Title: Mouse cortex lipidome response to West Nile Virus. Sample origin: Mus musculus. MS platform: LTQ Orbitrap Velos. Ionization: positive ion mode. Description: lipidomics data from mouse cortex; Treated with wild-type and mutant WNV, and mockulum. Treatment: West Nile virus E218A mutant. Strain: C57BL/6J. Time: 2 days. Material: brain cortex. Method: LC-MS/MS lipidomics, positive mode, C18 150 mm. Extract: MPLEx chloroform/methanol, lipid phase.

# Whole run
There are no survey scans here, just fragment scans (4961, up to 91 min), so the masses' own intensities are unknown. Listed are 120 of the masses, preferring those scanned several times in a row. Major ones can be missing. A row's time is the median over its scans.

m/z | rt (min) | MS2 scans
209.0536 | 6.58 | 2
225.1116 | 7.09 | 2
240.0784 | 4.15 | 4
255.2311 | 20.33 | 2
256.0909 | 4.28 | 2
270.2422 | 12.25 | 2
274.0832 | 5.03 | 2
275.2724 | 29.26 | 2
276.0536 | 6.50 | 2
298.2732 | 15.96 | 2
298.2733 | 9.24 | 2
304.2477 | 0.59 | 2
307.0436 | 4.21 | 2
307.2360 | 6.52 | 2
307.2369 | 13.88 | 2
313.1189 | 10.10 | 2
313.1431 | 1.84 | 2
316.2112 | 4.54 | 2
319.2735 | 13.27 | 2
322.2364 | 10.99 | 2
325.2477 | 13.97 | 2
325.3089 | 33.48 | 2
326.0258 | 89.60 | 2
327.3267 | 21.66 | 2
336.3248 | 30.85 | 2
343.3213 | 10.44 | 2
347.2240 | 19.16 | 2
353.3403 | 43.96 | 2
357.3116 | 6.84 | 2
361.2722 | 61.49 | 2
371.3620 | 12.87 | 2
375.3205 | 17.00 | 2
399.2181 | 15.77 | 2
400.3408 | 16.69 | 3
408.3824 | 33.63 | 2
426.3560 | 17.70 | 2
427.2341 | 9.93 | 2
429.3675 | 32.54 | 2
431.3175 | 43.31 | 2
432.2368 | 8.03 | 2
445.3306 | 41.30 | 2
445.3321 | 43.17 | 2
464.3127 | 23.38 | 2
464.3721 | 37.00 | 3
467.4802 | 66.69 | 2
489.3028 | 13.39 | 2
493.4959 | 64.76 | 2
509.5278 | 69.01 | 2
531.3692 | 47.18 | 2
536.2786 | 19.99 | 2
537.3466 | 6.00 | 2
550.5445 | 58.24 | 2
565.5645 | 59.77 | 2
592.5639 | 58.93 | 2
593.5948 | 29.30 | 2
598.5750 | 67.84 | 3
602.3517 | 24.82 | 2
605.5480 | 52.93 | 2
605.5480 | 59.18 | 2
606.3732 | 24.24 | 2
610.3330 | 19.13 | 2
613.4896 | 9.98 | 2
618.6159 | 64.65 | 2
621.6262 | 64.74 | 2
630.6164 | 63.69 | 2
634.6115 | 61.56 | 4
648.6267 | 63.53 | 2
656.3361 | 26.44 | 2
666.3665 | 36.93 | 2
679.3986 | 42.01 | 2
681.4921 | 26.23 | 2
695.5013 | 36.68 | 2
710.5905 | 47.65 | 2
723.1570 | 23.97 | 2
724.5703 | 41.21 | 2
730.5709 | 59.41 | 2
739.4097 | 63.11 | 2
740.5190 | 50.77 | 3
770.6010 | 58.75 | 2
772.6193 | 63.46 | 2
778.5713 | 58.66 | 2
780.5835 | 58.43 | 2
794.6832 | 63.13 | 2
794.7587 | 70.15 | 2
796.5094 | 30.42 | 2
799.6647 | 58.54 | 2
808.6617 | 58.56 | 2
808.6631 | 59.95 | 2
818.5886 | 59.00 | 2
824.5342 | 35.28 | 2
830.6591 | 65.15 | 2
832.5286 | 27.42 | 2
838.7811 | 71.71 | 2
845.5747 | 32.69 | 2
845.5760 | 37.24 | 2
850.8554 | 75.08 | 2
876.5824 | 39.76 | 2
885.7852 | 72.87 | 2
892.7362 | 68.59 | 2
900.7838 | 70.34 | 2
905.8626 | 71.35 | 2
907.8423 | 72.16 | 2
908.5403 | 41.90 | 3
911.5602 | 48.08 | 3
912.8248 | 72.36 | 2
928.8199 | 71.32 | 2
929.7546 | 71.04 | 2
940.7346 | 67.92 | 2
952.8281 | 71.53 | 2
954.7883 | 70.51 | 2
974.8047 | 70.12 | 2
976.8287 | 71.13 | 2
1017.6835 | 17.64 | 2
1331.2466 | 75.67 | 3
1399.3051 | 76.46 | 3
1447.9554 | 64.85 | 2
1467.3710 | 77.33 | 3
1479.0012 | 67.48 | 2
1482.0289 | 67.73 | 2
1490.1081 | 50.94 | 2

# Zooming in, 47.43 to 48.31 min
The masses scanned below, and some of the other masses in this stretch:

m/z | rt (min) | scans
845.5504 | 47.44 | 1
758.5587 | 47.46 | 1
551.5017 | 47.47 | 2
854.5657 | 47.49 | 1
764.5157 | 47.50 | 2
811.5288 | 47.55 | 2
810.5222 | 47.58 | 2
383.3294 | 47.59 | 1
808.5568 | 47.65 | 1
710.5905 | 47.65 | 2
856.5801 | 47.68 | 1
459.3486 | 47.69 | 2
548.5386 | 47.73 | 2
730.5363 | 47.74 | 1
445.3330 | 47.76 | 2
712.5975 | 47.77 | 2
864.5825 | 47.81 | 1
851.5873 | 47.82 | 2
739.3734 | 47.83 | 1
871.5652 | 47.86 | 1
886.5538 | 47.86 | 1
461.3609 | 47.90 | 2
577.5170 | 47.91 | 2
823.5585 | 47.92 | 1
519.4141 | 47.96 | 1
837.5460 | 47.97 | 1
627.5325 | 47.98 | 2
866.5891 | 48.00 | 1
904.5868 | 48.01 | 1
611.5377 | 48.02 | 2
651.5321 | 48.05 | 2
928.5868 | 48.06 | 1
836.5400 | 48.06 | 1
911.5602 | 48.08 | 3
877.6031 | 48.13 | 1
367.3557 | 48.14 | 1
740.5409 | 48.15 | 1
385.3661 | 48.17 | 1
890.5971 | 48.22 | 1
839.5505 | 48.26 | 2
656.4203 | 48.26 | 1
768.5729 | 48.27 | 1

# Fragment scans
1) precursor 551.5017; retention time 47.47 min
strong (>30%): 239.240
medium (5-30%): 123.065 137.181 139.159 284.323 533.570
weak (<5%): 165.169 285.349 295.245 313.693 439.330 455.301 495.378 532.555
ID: Composition C35H67O4+; not identified further. A better scan would help confirm this.

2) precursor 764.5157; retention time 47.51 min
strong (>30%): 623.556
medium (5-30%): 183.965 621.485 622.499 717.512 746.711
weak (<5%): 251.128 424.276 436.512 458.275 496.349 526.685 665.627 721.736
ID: Ion formula probably C43H75NO8P+. A better scan would help confirm this. (p = 0.78).
Peaks:
  183.965 C2H3NO7P+
  622.499 C37H69NO4P+

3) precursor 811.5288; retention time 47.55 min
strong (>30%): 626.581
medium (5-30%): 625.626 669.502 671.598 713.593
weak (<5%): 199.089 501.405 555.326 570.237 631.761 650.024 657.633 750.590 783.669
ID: Likely the lipid PS 38:5 (C44H76NO10P, [M+H]+). The selected precursor is its M+1 isotope peak. (p = 0.86)

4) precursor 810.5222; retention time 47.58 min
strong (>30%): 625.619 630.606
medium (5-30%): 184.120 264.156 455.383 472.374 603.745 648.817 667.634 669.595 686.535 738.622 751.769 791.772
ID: Ion formula probably C42H78NNaO10P+. Some main peaks are unassigned, so the spectrum may be mixed.

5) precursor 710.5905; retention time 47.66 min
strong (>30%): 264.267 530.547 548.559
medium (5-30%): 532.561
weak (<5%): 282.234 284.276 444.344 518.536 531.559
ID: Ion formula probably C42H80NO7+. A better scan would help confirm this.

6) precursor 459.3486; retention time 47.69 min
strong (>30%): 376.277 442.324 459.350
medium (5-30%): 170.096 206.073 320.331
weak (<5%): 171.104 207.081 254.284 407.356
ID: Ion formula probably C29H48ClN2+. (p = 0.50).
Peaks:
  170.096 C12H12N+
  206.073 C12H13ClN+
  254.284 C17H36N+
  320.331 C22H42N+
  376.277 C24H39ClN+
  442.324 C29H45ClN+
  459.350 C29H48ClN2+ precursor

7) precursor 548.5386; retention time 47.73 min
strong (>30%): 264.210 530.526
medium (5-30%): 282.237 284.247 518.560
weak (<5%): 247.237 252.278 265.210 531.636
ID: Composition C36H70NO2+; not identified further. A better scan would help confirm this.

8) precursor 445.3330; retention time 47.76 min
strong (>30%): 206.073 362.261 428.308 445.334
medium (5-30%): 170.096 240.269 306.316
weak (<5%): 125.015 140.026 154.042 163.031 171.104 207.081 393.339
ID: Losses from the precursor: NH3 to 428.308. Candidate ion formulas, none certain: C28H46ClN2+, score 0.63. If right, neutral C28H45ClN2, [M+H]+. Assuming C28H46ClN2+: fragment formulas: 428.308 C28H43ClN+, 362.261 C23H37ClN+, 306.316 C21H40N+, 240.269 C16H34N+, 206.073 C12H13ClN+, 170.096 C12H12N+. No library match.

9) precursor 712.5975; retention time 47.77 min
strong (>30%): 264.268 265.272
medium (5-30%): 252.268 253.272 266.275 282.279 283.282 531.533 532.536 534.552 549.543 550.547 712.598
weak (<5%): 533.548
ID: Ion formula probably C42H80NO7+. The selected precursor is its M+2 isotope peak.

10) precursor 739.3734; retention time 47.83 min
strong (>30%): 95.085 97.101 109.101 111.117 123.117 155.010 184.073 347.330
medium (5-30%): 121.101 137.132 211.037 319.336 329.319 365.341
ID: By mass alone: 137.132 C10H17+, 123.117 C9H15+, 121.101 C9H13+, 111.117 C8H15+, 109.101 C8H13+, 97.101 C7H13+, 95.085 C7H11+. No formula scored well. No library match.

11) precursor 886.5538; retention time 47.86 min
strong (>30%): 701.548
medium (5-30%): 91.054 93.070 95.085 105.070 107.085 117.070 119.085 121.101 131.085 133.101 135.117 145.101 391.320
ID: Fragments are those of a phosphatidylserine. Mass fits PS 44:9, C50H80NO10P, as [M+H]+.
Peaks:
  91.054 C7H7+
  93.070 C7H9+
  95.085 C7H11+
  105.070 C8H9+
  107.085 C8H11+
  117.070 C9H9+
  119.085 C9H11+
  121.101 C9H13+
  131.085 C10H11+
  133.101 C10H13+
  135.117 C10H15+
  145.101 C11H13+
  391.320 C25H43O3+

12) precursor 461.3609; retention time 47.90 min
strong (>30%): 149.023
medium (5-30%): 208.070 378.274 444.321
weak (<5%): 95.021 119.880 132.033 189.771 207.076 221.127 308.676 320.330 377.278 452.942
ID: C29H49O4+; most likely C29H48O4 as [M+H]+. No structure assigned. (p = 0.95).
Peaks:
  149.023 C8H5O3+
Ranked candidates for C29H48O4 [M+H]+:
  1-O-decyl 2-O-undecyl benzene-1,2-dicarboxylate, CCCCCCCCCCCOC(=O)c1ccccc1C(=O)OCCCCCCCCCC, p=16%
  CCCCCCCCCCCCCCOC(=O)c1ccccc1C(=O)OC(C(C)C)C(C)C, p=11%
  2-O-heptan-2-yl 1-O-tetradecyl benzene-1,2-dicarboxylate, CCCCCCCCCCCCCCOC(=O)c1ccccc1C(=O)OC(C)CCCCC, p=9%
  CCCCCCCCCCCCCCOC(=O)c1ccccc1C(=O)OC(C)CCC(C)C, p=5%
  1-O-octyl 2-O-tridecyl benzene-1,2-dicarboxylate, CCCCCCCCCCCCCOC(=O)c1ccccc1C(=O)OCCCCCCCC, p=4%
  other, p=55%

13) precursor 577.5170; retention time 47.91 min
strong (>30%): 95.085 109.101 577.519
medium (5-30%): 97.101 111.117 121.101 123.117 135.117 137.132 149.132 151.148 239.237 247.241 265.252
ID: Composition C37H69O4+; not identified further. (p = 1.00).
Peaks:
  95.085 C7H11+
  97.101 C7H13+
  109.101 C8H13+
  111.117 C8H15+
  121.101 C9H13+
  123.117 C9H15+
  135.117 C10H15+
  137.132 C10H17+
  149.132 C11H17+
  151.148 C11H19+
  239.237 C16H31O+
  247.241 C18H31+
  265.252 C18H33O+
  577.519 C37H69O4+ precursor

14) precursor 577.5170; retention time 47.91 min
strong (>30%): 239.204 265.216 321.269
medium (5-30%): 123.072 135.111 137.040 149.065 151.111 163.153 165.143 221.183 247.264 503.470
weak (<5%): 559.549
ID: Ion formula probably C37H69O4+.

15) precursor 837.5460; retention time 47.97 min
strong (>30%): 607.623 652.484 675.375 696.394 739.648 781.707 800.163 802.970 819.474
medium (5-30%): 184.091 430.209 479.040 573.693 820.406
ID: Ion formula probably C46H79NO10P+. The selected precursor is its M+1 isotope peak.

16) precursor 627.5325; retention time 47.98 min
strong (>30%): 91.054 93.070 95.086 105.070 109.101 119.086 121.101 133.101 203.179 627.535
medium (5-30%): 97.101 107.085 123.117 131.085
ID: C41H71O4+; most likely C41H72O5 as [M+H-H2O]+. No structure assigned. (p = 0.96).
Peaks:
  91.054 C7H7+
  93.070 C7H9+
  95.086 C7H11+
  97.101 C7H13+
  105.070 C8H9+
  107.085 C8H11+
  109.101 C8H13+
  119.086 C9H11+
  121.101 C9H13+
  123.117 C9H15+
  131.085 C10H11+
  133.101 C10H13+
  203.179 C15H23+
  627.535 C41H71O4+ precursor

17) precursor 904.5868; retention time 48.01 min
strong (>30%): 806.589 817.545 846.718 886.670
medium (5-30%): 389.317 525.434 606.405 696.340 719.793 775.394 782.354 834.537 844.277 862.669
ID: Ion formula probably C47H87NO13P+.

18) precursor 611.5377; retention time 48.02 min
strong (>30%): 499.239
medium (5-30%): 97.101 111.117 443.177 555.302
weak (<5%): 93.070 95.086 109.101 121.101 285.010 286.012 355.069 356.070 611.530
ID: By mass alone: 111.117 C8H15+, 97.101 C7H13+. No formula scored well. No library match.

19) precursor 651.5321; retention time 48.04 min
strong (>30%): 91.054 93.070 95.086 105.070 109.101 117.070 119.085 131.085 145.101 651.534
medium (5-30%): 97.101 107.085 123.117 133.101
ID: Composition C43H71O4+; not identified further. (p = 0.97).
Peaks:
  91.054 C7H7+
  93.070 C7H9+
  95.086 C7H11+
  97.101 C7H13+
  105.070 C8H9+
  107.085 C8H11+
  109.101 C8H13+
  117.070 C9H9+
  119.085 C9H11+
  123.117 C9H15+
  131.085 C10H11+
  133.101 C10H13+
  145.101 C11H13+
  651.534 C43H71O4+ precursor

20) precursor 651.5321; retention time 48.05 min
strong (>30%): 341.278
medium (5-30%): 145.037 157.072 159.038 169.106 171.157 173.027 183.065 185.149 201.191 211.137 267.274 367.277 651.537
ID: Composition C43H71O4+; not identified further. A better scan would help confirm this. Some main peaks are unassigned, so the spectrum may be mixed.

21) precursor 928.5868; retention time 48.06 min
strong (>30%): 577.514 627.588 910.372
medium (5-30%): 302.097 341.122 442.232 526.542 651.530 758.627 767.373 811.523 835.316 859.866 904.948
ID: Ion formula probably C49H87NO13P+.

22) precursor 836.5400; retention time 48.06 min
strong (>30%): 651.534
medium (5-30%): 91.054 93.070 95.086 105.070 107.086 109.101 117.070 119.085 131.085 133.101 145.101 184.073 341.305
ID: [M+H]+ of PS 40:6, C46H78NO10P (rule-based lipid annotation).
Peaks:
  91.054 C7H7+
  93.070 C7H9+
  95.086 C7H11+
  105.070 C8H9+
  107.086 C8H11+
  109.101 C8H13+
  117.070 C9H9+
  119.085 C9H11+
  131.085 C10H11+
  133.101 C10H13+
  145.101 C11H13+
  341.305 C21H41O3+

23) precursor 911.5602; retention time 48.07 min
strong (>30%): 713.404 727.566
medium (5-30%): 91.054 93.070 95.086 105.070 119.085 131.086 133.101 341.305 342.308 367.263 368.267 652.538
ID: Likely the lipid PI 40:6 (C49H83O13P, [M+H]+). (p = 0.88).
Peaks:
  91.054 C7H7+
  93.070 C7H9+
  95.086 C7H11+
  105.070 C8H9+
  119.085 C9H11+
  131.086 C10H11+
  133.101 C10H13+
  341.305 C21H41O3+
  367.263 C25H35O2+
  713.404 C37H62O11P+
  727.566 C42H80O7P+

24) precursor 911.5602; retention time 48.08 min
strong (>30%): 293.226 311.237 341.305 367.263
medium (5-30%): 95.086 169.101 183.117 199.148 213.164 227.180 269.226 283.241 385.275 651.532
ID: C49H84O13P+; most likely C49H83O13P as [M+H]+. No structure assigned. (p = 0.91). Class: Glycerophospholipids.
Peaks:
  95.086 C7H11+
  169.101 C13H13+
  183.117 C14H15+
  199.148 C15H19+
  213.164 C16H21+
  227.180 C17H23+
  269.226 C20H29+
  283.241 C21H31+
  293.226 C22H29+
  311.237 C22H31O+
  341.305 C21H41O3+
  367.263 C25H35O2+
  385.275 C25H37O3+

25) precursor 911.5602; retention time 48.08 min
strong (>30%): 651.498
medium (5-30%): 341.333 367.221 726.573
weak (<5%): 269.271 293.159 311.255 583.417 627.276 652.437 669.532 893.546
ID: C49H84O13P+; most likely C49H83O13P as [M+H]+. No structure assigned. A better scan would help confirm this. (p = 0.87)

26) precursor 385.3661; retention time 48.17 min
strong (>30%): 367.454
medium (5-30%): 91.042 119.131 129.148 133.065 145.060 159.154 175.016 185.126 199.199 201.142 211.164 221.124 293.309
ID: Ion formula probably C24H49O3+. A better scan would help confirm this. Some main peaks are unassigned, so the spectrum may be mixed.

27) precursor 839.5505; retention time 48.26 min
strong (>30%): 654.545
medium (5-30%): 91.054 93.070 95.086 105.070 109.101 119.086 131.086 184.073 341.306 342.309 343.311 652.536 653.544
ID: By mass alone: 131.086 C10H11+, 119.086 C9H11+, 109.101 C8H13+, 105.070 C8H9+, 95.086 C7H11+, 93.070 C7H9+, 91.054 C7H7+. No formula scored well. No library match.

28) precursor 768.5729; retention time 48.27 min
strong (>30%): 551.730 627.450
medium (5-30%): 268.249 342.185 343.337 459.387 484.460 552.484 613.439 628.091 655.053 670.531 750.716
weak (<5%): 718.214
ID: Ion formula probably C40H83NO10P+. A better scan would help confirm this. (p = 0.70).
Peaks:
  343.337 C25H43+

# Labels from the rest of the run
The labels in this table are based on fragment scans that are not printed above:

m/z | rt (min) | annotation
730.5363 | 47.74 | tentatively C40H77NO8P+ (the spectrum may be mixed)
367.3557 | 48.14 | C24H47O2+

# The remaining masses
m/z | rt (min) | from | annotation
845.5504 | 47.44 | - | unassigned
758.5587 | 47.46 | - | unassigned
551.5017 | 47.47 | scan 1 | probably C35H67O4+
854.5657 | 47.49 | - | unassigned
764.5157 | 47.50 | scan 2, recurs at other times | tentatively C43H75NO8P+ (perhaps background, or a peak's tail)
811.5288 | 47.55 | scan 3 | perhaps an isotope peak of C44H77NO10P+
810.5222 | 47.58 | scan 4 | tentatively C42H78NNaO10P+ (the spectrum may be mixed)
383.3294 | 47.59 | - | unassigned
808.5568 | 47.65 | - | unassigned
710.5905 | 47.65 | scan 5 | tentatively C42H80NO7+
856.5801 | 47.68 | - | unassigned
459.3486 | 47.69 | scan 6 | tentatively C29H48ClN2+
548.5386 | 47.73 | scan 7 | probably C36H70NO2+
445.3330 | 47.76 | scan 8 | unassigned
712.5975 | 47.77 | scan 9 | perhaps an isotope peak of C42H80NO7+
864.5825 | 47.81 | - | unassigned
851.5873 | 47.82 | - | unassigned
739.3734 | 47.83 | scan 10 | unassigned
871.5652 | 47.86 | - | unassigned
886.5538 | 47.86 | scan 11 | PS 44:9, C50H80NO10P [M+H]+
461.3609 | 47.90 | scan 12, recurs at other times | probably C29H48O4 [M+H]+ (perhaps background, or a peak's tail)
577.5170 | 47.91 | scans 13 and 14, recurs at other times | C37H69O4+ (perhaps background, or a peak's tail)
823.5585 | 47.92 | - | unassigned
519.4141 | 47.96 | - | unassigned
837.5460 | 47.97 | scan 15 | perhaps an isotope peak of C46H79NO10P+
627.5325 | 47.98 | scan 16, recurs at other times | probably C41H72O5 [M+H-H2O]+ (perhaps background, or a peak's tail)
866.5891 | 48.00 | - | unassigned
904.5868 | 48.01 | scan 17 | tentatively C47H87NO13P+
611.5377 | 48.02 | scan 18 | unassigned
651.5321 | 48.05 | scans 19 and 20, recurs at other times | C43H71O4+ (perhaps background, or a peak's tail)
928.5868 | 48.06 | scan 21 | tentatively C49H87NO13P+
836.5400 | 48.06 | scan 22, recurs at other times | PS 40:6, C46H78NO10P [M+H]+ (perhaps background, or a peak's tail)
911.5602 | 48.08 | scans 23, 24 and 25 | likely PI 40:6, C49H83O13P [M+H]+
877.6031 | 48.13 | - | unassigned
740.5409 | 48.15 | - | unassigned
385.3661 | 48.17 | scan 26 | tentatively C24H49O3+ (the spectrum may be mixed)
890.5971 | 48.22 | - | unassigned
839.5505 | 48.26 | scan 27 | unassigned
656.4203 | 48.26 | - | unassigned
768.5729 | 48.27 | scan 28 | tentatively C40H83NO10P+